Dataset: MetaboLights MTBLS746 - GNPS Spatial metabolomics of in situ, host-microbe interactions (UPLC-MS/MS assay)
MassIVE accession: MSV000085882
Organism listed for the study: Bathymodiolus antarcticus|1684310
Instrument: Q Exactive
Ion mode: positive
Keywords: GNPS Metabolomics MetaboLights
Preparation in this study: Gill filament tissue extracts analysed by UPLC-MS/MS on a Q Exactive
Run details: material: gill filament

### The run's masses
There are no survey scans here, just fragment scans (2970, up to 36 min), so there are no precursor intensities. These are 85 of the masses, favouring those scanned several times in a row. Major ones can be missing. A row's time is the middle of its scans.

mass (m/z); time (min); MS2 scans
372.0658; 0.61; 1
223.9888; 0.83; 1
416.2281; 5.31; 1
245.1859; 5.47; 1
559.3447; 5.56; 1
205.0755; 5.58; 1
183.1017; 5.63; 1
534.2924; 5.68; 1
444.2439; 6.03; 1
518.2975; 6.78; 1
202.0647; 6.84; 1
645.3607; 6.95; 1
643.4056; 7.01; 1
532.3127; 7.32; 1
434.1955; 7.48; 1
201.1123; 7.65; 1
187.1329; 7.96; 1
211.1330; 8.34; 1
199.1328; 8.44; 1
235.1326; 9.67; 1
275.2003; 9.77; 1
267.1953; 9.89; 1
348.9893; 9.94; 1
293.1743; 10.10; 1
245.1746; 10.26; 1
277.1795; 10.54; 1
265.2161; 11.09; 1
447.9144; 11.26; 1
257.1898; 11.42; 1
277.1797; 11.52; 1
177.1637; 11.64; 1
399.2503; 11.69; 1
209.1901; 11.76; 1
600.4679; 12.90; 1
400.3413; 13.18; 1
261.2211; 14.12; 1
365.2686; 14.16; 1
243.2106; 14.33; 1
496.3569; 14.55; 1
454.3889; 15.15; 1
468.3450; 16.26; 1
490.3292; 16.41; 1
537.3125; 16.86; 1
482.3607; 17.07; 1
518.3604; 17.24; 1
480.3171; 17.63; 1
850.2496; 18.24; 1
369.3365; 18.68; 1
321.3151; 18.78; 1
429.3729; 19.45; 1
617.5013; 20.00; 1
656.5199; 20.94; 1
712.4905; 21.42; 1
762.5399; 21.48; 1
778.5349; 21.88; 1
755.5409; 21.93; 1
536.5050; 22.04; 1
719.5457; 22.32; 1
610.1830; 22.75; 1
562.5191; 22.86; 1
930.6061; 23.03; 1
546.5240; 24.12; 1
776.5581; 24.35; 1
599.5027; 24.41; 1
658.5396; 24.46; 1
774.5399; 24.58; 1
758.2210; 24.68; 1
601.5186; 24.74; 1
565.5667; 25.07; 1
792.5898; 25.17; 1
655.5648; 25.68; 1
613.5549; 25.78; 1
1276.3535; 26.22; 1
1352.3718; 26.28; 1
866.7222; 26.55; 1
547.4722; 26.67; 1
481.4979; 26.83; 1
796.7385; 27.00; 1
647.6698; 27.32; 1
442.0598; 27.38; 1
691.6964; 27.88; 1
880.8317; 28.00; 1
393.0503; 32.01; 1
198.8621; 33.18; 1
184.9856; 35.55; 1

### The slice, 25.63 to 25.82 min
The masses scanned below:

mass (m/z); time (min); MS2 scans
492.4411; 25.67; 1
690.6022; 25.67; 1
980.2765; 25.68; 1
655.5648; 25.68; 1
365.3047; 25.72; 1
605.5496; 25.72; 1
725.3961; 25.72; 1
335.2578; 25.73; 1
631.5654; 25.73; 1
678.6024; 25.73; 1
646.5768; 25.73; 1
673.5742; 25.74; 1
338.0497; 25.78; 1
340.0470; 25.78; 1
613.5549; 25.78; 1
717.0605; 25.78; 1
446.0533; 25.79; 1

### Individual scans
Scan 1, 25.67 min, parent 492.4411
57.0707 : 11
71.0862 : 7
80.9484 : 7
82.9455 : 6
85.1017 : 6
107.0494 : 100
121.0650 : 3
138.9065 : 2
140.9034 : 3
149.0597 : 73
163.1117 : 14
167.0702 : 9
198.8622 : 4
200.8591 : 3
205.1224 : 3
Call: Likely formula C31H54O3 ([M+NH4]+, ion C31H58NO3+). (p = 0.99). Class: Fatty Acyls.
Candidates for C31H54O3 [M+NH4]+, with the chance of each: octadecyl 3-(3-tert-butyl-4-hydroxyphenyl)propanoate, CCCCCCCCCCCCCCCCCCOC(=O)CCc1ccc(O)c(C(C)(C)C)c1: 0.15 | tetradecyl 3-(3,5-ditert-butyl-4-hydroxyphenyl)propanoate, CCCCCCCCCCCCCCOC(=O)CCc1cc(C(C)(C)C)c(O)c(C(C)(C)C)c1: 0.15 | something else: 0.70
Peak assignments: m/z 57.0707 C4H9+ | m/z 71.0862 C5H11+ | m/z 85.1017 C6H13+ | m/z 107.0494 C7H7O+ | m/z 149.0597 C9H9O2+ | m/z 163.1117 C11H15O+ | m/z 167.0702 C9H11O3+

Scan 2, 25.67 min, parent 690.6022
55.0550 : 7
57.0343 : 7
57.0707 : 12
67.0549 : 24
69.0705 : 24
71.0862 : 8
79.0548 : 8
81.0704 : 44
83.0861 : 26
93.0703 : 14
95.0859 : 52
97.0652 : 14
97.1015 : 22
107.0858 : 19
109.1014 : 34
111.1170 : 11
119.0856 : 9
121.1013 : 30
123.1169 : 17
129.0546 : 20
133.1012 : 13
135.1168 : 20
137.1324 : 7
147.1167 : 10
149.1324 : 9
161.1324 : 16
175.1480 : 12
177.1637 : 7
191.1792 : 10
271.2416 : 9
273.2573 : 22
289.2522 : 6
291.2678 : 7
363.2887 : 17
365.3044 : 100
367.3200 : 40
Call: The ion is C43H80NO5+. (p = 1.00). Class: Glycerolipids.
Peak assignments: m/z 55.0550 C4H7+ | m/z 57.0343 C3H5O+ | m/z 57.0707 C4H9+ | m/z 67.0549 C5H7+ | m/z 69.0705 C5H9+ | m/z 71.0862 C5H11+ | m/z 79.0548 C6H7+ | m/z 81.0704 C6H9+ | m/z 83.0861 C6H11+ | m/z 93.0703 C7H9+ | m/z 95.0859 C7H11+ | m/z 97.0652 C6H9O+ | m/z 97.1015 C7H13+ | m/z 107.0858 C8H11+ | m/z 109.1014 C8H13+ | m/z 111.1170 C8H15+ | m/z 119.0856 C9H11+ | m/z 121.1013 C9H13+ | m/z 123.1169 C9H15+ | m/z 129.0546 C6H9O3+ | m/z 133.1012 C10H13+ | m/z 135.1168 C10H15+ | m/z 137.1324 C10H17+ | m/z 147.1167 C11H15+ | m/z 149.1324 C11H17+ | m/z 161.1324 C12H17+ | m/z 175.1480 C13H19+ | m/z 177.1637 C13H21+ | m/z 191.1792 C14H23+

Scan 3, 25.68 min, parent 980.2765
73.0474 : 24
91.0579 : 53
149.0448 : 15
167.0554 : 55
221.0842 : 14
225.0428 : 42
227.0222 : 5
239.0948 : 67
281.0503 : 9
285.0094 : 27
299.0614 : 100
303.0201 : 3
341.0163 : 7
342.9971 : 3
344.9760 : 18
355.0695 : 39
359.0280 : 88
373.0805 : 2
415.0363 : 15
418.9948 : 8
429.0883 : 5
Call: Reads as siloxane background ion. (p = 0.95)

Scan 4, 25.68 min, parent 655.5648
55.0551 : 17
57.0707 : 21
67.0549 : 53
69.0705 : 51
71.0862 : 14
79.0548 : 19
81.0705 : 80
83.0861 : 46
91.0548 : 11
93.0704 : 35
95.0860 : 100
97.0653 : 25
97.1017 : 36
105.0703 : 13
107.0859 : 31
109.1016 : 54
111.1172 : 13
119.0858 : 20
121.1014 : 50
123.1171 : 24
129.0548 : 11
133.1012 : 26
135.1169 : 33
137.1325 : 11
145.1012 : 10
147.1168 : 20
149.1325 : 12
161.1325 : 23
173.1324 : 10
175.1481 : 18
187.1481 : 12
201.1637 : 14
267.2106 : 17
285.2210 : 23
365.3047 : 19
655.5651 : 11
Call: Ion formula probably C43H75O4+.
Peak assignments: m/z 55.0551 C4H7+ | m/z 57.0707 C4H9+ | m/z 67.0549 C5H7+ | m/z 69.0705 C5H9+ | m/z 71.0862 C5H11+ | m/z 79.0548 C6H7+ | m/z 81.0705 C6H9+ | m/z 83.0861 C6H11+ | m/z 91.0548 C7H7+ | m/z 93.0704 C7H9+ | m/z 95.0860 C7H11+ | m/z 97.0653 C6H9O+ | m/z 97.1017 C7H13+ | m/z 105.0703 C8H9+ | m/z 107.0859 C8H11+ | m/z 109.1016 C8H13+ | m/z 111.1172 C8H15+ | m/z 119.0858 C9H11+ | m/z 121.1014 C9H13+ | m/z 123.1171 C9H15+ | m/z 129.0548 C6H9O3+ | m/z 133.1012 C10H13+ | m/z 135.1169 C10H15+ | m/z 137.1325 C10H17+ | m/z 145.1012 C11H13+ | m/z 147.1168 C11H15+ | m/z 149.1325 C11H17+ | m/z 161.1325 C12H17+ | m/z 173.1324 C13H17+ | m/z 175.1481 C13H19+ | m/z 187.1481 C14H19+ | m/z 201.1637 C15H21+ | m/z 267.2106 C20H27+ | m/z 655.5651 C43H75O4+ precursor

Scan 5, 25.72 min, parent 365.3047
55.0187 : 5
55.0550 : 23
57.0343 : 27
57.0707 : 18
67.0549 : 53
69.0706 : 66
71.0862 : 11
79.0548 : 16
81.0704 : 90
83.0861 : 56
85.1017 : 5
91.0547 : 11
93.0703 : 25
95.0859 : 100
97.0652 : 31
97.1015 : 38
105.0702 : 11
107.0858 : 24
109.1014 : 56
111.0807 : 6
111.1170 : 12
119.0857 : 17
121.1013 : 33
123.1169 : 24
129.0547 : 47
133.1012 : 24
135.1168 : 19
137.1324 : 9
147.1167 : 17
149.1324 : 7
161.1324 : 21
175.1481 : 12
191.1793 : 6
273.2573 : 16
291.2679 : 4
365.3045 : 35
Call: The ion is C23H41O3+. (p = 0.99). Class: Glycerolipids.
Peak assignments: m/z 55.0187 C3H3O+ | m/z 55.0550 C4H7+ | m/z 57.0343 C3H5O+ | m/z 57.0707 C4H9+ | m/z 67.0549 C5H7+ | m/z 69.0706 C5H9+ | m/z 71.0862 C5H11+ | m/z 79.0548 C6H7+ | m/z 81.0704 C6H9+ | m/z 83.0861 C6H11+ | m/z 85.1017 C6H13+ | m/z 91.0547 C7H7+ | m/z 93.0703 C7H9+ | m/z 95.0859 C7H11+ | m/z 97.0652 C6H9O+ | m/z 97.1015 C7H13+ | m/z 105.0702 C8H9+ | m/z 107.0858 C8H11+ | m/z 109.1014 C8H13+ | m/z 111.0807 C7H11O+ | m/z 111.1170 C8H15+ | m/z 119.0857 C9H11+ | m/z 121.1013 C9H13+ | m/z 123.1169 C9H15+ | m/z 129.0547 C6H9O3+ | m/z 133.1012 C10H13+ | m/z 135.1168 C10H15+ | m/z 137.1324 C10H17+ | m/z 147.1167 C11H15+ | m/z 149.1324 C11H17+ | m/z 161.1324 C12H17+ | m/z 175.1481 C13H19+ | m/z 191.1793 C14H23+ | m/z 365.3045 C23H41O3+ precursor

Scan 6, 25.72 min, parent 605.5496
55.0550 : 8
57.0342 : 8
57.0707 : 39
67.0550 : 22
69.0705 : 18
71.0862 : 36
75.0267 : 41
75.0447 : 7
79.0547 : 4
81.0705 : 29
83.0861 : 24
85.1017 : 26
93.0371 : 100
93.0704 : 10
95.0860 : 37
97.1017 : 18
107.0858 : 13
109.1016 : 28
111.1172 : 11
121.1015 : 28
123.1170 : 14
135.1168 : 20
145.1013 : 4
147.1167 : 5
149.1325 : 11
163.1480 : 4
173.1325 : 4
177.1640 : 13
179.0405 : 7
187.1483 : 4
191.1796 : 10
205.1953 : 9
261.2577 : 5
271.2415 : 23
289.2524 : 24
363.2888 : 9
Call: Ion formula probably C39H73O4+. (p = 0.74).
Peak assignments: m/z 55.0550 C4H7+ | m/z 57.0342 C3H5O+ | m/z 57.0707 C4H9+ | m/z 67.0550 C5H7+ | m/z 69.0705 C5H9+ | m/z 71.0862 C5H11+ | m/z 75.0447 C3H7O2+ | m/z 79.0547 C6H7+ | m/z 81.0705 C6H9+ | m/z 83.0861 C6H11+ | m/z 85.1017 C6H13+ | m/z 93.0704 C7H9+ | m/z 95.0860 C7H11+ | m/z 97.1017 C7H13+ | m/z 107.0858 C8H11+ | m/z 109.1016 C8H13+ | m/z 111.1172 C8H15+ | m/z 121.1015 C9H13+ | m/z 123.1170 C9H15+ | m/z 135.1168 C10H15+ | m/z 145.1013 C11H13+ | m/z 147.1167 C11H15+ | m/z 149.1325 C11H17+ | m/z 163.1480 C12H19+ | m/z 173.1325 C13H17+ | m/z 177.1640 C13H21+ | m/z 187.1483 C14H19+ | m/z 191.1796 C14H23+ | m/z 205.1953 C15H25+ | m/z 261.2577 C19H33+

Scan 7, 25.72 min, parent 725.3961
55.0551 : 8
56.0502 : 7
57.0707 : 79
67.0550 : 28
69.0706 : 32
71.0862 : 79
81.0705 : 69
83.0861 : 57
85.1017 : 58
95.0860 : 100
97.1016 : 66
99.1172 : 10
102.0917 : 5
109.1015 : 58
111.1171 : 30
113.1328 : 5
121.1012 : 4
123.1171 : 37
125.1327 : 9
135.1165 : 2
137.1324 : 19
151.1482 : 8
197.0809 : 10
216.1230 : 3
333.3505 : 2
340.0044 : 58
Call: Low-mass fragments fit 151.1482 C11H19+, 137.1324 C10H17+, 125.1327 C9H17+, 123.1171 C9H15+, 111.1171 C8H15+, 109.1015 C8H13+, 99.1172 C7H15+, 97.1016 C7H13+, 95.0860 C7H11+, 85.1017 C6H13+, 83.0861 C6H11+, 81.0705 C6H9+, 71.0862 C5H11+. No formula scored well. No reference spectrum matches.

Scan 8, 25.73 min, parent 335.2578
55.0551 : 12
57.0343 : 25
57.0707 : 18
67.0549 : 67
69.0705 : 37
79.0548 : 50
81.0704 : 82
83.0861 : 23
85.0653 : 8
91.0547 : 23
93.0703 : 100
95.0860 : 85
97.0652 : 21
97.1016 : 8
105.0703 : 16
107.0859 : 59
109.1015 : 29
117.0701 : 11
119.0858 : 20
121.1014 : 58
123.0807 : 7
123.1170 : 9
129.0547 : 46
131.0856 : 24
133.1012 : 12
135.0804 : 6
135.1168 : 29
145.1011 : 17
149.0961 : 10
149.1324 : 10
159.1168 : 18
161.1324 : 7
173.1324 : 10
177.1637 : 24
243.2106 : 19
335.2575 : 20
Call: The ion is C21H35O3+. (p = 1.00).
Peak assignments: m/z 55.0551 C4H7+ | m/z 57.0343 C3H5O+ | m/z 57.0707 C4H9+ | m/z 67.0549 C5H7+ | m/z 69.0705 C5H9+ | m/z 79.0548 C6H7+ | m/z 81.0704 C6H9+ | m/z 83.0861 C6H11+ | m/z 85.0653 C5H9O+ | m/z 91.0547 C7H7+ | m/z 93.0703 C7H9+ | m/z 95.0860 C7H11+ | m/z 97.0652 C6H9O+ | m/z 97.1016 C7H13+ | m/z 105.0703 C8H9+ | m/z 107.0859 C8H11+ | m/z 109.1015 C8H13+ | m/z 117.0701 C9H9+ | m/z 119.0858 C9H11+ | m/z 121.1014 C9H13+ | m/z 123.0807 C8H11O+ | m/z 123.1170 C9H15+ | m/z 129.0547 C6H9O3+ | m/z 131.0856 C10H11+ | m/z 133.1012 C10H13+ | m/z 135.0804 C9H11O+ | m/z 135.1168 C10H15+ | m/z 145.1011 C11H13+ | m/z 149.0961 C10H13O+ | m/z 149.1324 C11H17+ | m/z 159.1168 C12H15+ | m/z 161.1324 C12H17+ | m/z 173.1324 C13H17+ | m/z 177.1637 C13H21+ | m/z 243.2106 C18H27+ loss of C3H8O3 | m/z 335.2575 C21H35O3+ precursor

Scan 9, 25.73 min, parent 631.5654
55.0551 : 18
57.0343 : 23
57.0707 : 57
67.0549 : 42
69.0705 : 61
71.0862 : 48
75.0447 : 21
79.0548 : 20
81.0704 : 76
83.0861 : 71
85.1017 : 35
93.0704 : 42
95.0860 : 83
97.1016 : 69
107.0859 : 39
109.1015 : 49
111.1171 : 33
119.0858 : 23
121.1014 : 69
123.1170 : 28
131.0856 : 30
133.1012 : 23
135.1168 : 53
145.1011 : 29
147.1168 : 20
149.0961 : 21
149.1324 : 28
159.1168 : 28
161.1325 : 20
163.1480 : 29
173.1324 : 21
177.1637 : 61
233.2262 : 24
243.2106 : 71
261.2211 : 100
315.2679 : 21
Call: Ion formula probably C41H75O4+. (p = 0.81). Class: Glycerolipids.
Peak assignments: m/z 55.0551 C4H7+ | m/z 57.0343 C3H5O+ | m/z 57.0707 C4H9+ | m/z 67.0549 C5H7+ | m/z 69.0705 C5H9+ | m/z 71.0862 C5H11+ | m/z 75.0447 C3H7O2+ | m/z 79.0548 C6H7+ | m/z 81.0704 C6H9+ | m/z 83.0861 C6H11+ | m/z 85.1017 C6H13+ | m/z 93.0704 C7H9+ | m/z 95.0860 C7H11+ | m/z 97.1016 C7H13+ | m/z 107.0859 C8H11+ | m/z 109.1015 C8H13+ | m/z 111.1171 C8H15+ | m/z 119.0858 C9H11+ | m/z 121.1014 C9H13+ | m/z 123.1170 C9H15+ | m/z 131.0856 C10H11+ | m/z 133.1012 C10H13+ | m/z 135.1168 C10H15+ | m/z 145.1011 C11H13+ | m/z 147.1168 C11H15+ | m/z 149.0961 C10H13O+ | m/z 149.1324 C11H17+ | m/z 159.1168 C12H15+ | m/z 161.1325 C12H17+ | m/z 163.1480 C12H19+ | m/z 173.1324 C13H17+ | m/z 177.1637 C13H21+ | m/z 233.2262 C17H29+ | m/z 243.2106 C18H27+ | m/z 261.2211 C18H29O+

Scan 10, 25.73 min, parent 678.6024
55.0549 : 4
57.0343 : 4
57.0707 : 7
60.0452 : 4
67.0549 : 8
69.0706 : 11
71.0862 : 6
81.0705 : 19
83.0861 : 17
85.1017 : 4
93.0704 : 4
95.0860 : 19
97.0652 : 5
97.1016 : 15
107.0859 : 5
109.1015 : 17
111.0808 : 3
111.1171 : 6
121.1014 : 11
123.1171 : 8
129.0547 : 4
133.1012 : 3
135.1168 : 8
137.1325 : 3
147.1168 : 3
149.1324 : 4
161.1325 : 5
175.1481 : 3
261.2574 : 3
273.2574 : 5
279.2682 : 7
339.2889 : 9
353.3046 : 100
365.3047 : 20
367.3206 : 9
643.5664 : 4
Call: DG 19:1_20:2, C42H76O5, [M+NH4]+; diacylglycerol by its class-specific fragments. Chain lengths come from the fragments; sn-positions and double-bond positions are open.
Peak assignments: m/z 55.0549 C4H7+ | m/z 57.0343 C3H5O+ | m/z 57.0707 C4H9+ | m/z 67.0549 C5H7+ | m/z 69.0706 C5H9+ | m/z 71.0862 C5H11+ | m/z 81.0705 C6H9+ | m/z 83.0861 C6H11+ | m/z 95.0860 C7H11+ | m/z 97.0652 C6H9O+ | m/z 97.1016 C7H13+ | m/z 107.0859 C8H11+ | m/z 109.1015 C8H13+ | m/z 111.1171 C8H15+ | m/z 121.1014 C9H13+ | m/z 123.1171 C9H15+ | m/z 129.0547 C6H9O3+ | m/z 135.1168 C10H15+ | m/z 149.1324 C11H17+ | m/z 161.1325 C12H17+ | m/z 279.2682 C19H35O+ | m/z 367.3206 C23H43O3+ | m/z 643.5664 C42H75O4+ loss of H2O + NH3

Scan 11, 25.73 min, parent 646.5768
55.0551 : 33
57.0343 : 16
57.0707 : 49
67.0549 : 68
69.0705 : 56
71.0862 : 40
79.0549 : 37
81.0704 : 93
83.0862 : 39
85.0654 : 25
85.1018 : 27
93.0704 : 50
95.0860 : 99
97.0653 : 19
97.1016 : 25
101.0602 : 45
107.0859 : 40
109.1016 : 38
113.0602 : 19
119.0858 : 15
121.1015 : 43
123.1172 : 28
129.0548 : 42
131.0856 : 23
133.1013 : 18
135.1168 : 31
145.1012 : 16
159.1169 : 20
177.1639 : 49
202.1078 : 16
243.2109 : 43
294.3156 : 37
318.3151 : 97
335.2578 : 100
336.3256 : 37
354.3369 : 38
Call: Ion formula probably C41H76NO4+. (p = 0.80).
Peak assignments: m/z 55.0551 C4H7+ | m/z 57.0343 C3H5O+ | m/z 57.0707 C4H9+ | m/z 67.0549 C5H7+ | m/z 69.0705 C5H9+ | m/z 71.0862 C5H11+ | m/z 79.0549 C6H7+ | m/z 81.0704 C6H9+ | m/z 83.0862 C6H11+ | m/z 85.0654 C5H9O+ | m/z 85.1018 C6H13+ | m/z 93.0704 C7H9+ | m/z 95.0860 C7H11+ | m/z 97.0653 C6H9O+ | m/z 97.1016 C7H13+ | m/z 101.0602 C5H9O2+ | m/z 107.0859 C8H11+ | m/z 109.1016 C8H13+ | m/z 113.0602 C6H9O2+ | m/z 119.0858 C9H11+ | m/z 121.1015 C9H13+ | m/z 123.1172 C9H15+ | m/z 129.0548 C6H9O3+ | m/z 131.0856 C10H11+ | m/z 133.1013 C10H13+ | m/z 135.1168 C10H15+ | m/z 145.1012 C11H13+ | m/z 159.1169 C12H15+ | m/z 177.1639 C13H21+ | m/z 202.1078 C9H16NO4+ | m/z 243.2109 C18H27+ | m/z 294.3156 C20H40N+ | m/z 354.3369 C22H44NO2+

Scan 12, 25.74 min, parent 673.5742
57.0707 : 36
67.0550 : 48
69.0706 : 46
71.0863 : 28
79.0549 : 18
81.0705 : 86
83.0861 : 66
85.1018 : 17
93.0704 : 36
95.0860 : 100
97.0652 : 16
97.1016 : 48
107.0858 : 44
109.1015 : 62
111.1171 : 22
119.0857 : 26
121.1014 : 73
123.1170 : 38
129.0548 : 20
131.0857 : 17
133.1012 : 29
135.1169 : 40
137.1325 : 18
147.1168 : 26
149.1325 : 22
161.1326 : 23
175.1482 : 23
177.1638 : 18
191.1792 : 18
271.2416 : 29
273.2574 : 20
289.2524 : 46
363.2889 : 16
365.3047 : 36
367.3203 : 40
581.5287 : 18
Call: Low-mass fragments fit 161.1326 C12H17+, 149.1325 C11H17+, 147.1168 C11H15+, 137.1325 C10H17+, 135.1169 C10H15+, 133.1012 C10H13+, 131.0857 C10H11+, 129.0548 C6H9O3+, 123.1170 C9H15+, 121.1014 C9H13+, 119.0857 C9H11+, 111.1171 C8H15+, 109.1015 C8H13+, 107.0858 C8H11+, 97.1016 C7H13+, 97.0652 C6H9O+, 95.0860 C7H11+, 93.0704 C7H9+, 85.1018 C6H13+, 83.0861 C6H11+, 81.0705 C6H9+, 79.0549 C6H7+. Candidate ion formulas, none certain: C41H78NaO5+, score 0.16. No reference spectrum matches.

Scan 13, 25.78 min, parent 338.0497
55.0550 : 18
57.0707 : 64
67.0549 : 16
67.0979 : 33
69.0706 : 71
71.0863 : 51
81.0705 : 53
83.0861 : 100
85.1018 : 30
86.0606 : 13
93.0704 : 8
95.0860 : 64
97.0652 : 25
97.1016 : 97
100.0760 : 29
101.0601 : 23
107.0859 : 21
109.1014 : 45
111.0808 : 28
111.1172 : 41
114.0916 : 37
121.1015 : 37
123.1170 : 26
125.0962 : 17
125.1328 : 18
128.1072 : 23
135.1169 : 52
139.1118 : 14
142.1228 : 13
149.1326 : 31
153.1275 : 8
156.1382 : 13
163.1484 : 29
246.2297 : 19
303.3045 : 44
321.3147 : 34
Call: Low-mass fragments fit 135.1169 C10H15+, 128.1072 C7H14NO+, 125.1328 C9H17+, 125.0962 C8H13O+, 123.1170 C9H15+, 121.1015 C9H13+, 114.0916 C6H12NO+, 111.1172 C8H15+, 111.0808 C7H11O+, 109.1014 C8H13+, 107.0859 C8H11+, 101.0601 C5H9O2+, 100.0760 C5H10NO+, 97.1016 C7H13+, 97.0652 C6H9O+, 95.0860 C7H11+, 93.0704 C7H9+, 86.0606 C4H8NO+, 85.1018 C6H13+, 83.0861 C6H11+, 81.0705 C6H9+. No formula scored well. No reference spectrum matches.

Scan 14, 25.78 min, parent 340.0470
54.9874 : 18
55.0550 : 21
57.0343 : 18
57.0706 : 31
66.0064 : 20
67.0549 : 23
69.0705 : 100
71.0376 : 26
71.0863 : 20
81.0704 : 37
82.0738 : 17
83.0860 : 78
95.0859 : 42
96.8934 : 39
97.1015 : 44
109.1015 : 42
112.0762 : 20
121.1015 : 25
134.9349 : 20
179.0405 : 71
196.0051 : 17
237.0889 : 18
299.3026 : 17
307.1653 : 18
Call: Low-mass fragments fit 121.1015 C9H13+, 112.0762 C6H10NO+, 109.1015 C8H13+, 97.1015 C7H13+, 95.0859 C7H11+, 83.0860 C6H11+, 81.0704 C6H9+, 69.0705 C5H9+, 67.0549 C5H7+. No formula scored well. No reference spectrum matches.

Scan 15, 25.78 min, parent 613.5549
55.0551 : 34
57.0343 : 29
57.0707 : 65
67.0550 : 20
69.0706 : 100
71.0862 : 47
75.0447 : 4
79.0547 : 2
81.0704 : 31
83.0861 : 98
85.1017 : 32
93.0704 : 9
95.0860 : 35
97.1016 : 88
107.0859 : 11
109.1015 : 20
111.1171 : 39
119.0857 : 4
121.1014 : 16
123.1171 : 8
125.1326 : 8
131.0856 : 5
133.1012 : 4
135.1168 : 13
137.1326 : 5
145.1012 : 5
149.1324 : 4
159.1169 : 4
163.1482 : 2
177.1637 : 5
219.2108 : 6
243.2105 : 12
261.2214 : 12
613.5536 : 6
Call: Ion formula probably C41H73O3+. Another ion of the same compound would help confirm this. (p = 0.83).
Peak assignments: m/z 55.0551 C4H7+ | m/z 57.0343 C3H5O+ | m/z 57.0707 C4H9+ | m/z 67.0550 C5H7+ | m/z 69.0706 C5H9+ | m/z 71.0862 C5H11+ | m/z 81.0704 C6H9+ | m/z 83.0861 C6H11+ | m/z 85.1017 C6H13+ | m/z 93.0704 C7H9+ | m/z 95.0860 C7H11+ | m/z 97.1016 C7H13+ | m/z 107.0859 C8H11+ | m/z 109.1015 C8H13+ | m/z 111.1171 C8H15+ | m/z 119.0857 C9H11+ | m/z 121.1014 C9H13+ | m/z 123.1171 C9H15+ | m/z 125.1326 C9H17+ | m/z 131.0856 C10H11+ | m/z 133.1012 C10H13+ | m/z 135.1168 C10H15+ | m/z 137.1326 C10H17+ | m/z 145.1012 C11H13+ | m/z 149.1324 C11H17+ | m/z 159.1169 C12H15+ | m/z 177.1637 C13H21+ | m/z 219.2108 C16H27+ | m/z 243.2105 C18H27+ | m/z 261.2214 C18H29O+ | m/z 613.5536 C41H73O3+ precursor

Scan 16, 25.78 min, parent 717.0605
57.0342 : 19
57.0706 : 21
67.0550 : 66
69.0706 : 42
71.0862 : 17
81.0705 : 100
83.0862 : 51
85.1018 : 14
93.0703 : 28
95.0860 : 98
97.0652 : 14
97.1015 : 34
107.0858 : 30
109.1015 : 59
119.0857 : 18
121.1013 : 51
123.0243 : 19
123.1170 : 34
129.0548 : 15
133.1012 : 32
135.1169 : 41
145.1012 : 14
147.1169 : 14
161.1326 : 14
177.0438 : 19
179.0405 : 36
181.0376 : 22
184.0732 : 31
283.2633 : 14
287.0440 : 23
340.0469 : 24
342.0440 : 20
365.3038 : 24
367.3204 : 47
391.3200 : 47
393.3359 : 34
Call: Low-mass fragments fit 161.1326 C12H17+, 147.1169 C11H15+, 145.1012 C11H13+, 135.1169 C10H15+, 133.1012 C10H13+, 129.0548 C6H9O3+, 123.1170 C9H15+, 121.1013 C9H13+, 119.0857 C9H11+, 109.1015 C8H13+, 107.0858 C8H11+, 97.1015 C7H13+, 97.0652 C6H9O+, 95.0860 C7H11+, 93.0703 C7H9+, 85.1018 C6H13+, 83.0862 C6H11+, 81.0705 C6H9+, 71.0862 C5H11+, 69.0706 C5H9+. No formula scored well. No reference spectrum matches.

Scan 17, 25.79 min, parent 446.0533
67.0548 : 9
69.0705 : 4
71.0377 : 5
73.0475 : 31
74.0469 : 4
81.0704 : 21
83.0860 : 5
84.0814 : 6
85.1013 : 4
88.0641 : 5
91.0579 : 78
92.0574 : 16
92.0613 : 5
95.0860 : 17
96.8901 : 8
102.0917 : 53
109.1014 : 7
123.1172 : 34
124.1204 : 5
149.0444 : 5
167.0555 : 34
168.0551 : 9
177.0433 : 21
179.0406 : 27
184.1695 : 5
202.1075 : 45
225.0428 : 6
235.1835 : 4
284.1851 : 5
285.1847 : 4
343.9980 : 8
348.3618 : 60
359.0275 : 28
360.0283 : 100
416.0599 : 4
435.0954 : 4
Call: Low-mass fragments fit 123.1172 C9H15+, 109.1014 C8H13+, 102.0917 C5H12NO+, 95.0860 C7H11+, 84.0814 C5H10N+, 81.0704 C6H9+, 67.0548 C5H7+. No formula scored well. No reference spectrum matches.

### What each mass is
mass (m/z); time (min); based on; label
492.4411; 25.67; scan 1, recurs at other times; probably C31H54O3 [M+NH4]+ (perhaps background, or a peak's tail)
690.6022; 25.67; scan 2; C43H80NO5+
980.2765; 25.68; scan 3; probably a siloxane background ion
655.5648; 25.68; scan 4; tentatively C43H75O4+
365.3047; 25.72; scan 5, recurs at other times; C23H41O3+ (perhaps background, or a peak's tail)
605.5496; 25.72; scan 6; tentatively C39H73O4+
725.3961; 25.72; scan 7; unknown
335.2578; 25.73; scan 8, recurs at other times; C21H35O3+ (perhaps background, or a peak's tail)
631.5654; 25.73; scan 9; tentatively C41H75O4+
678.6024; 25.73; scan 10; DG 19:1_20:2, C42H76O5 [M+NH4]+
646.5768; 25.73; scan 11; tentatively C41H76NO4+
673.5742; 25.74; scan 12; unknown
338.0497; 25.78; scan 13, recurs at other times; unknown (perhaps background, or a peak's tail)
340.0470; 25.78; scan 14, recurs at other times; unknown (perhaps background, or a peak's tail)
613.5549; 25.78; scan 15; tentatively C41H73O3+
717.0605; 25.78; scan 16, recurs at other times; unknown (perhaps background, or a peak's tail)
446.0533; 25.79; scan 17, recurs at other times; unknown (perhaps background, or a peak's tail)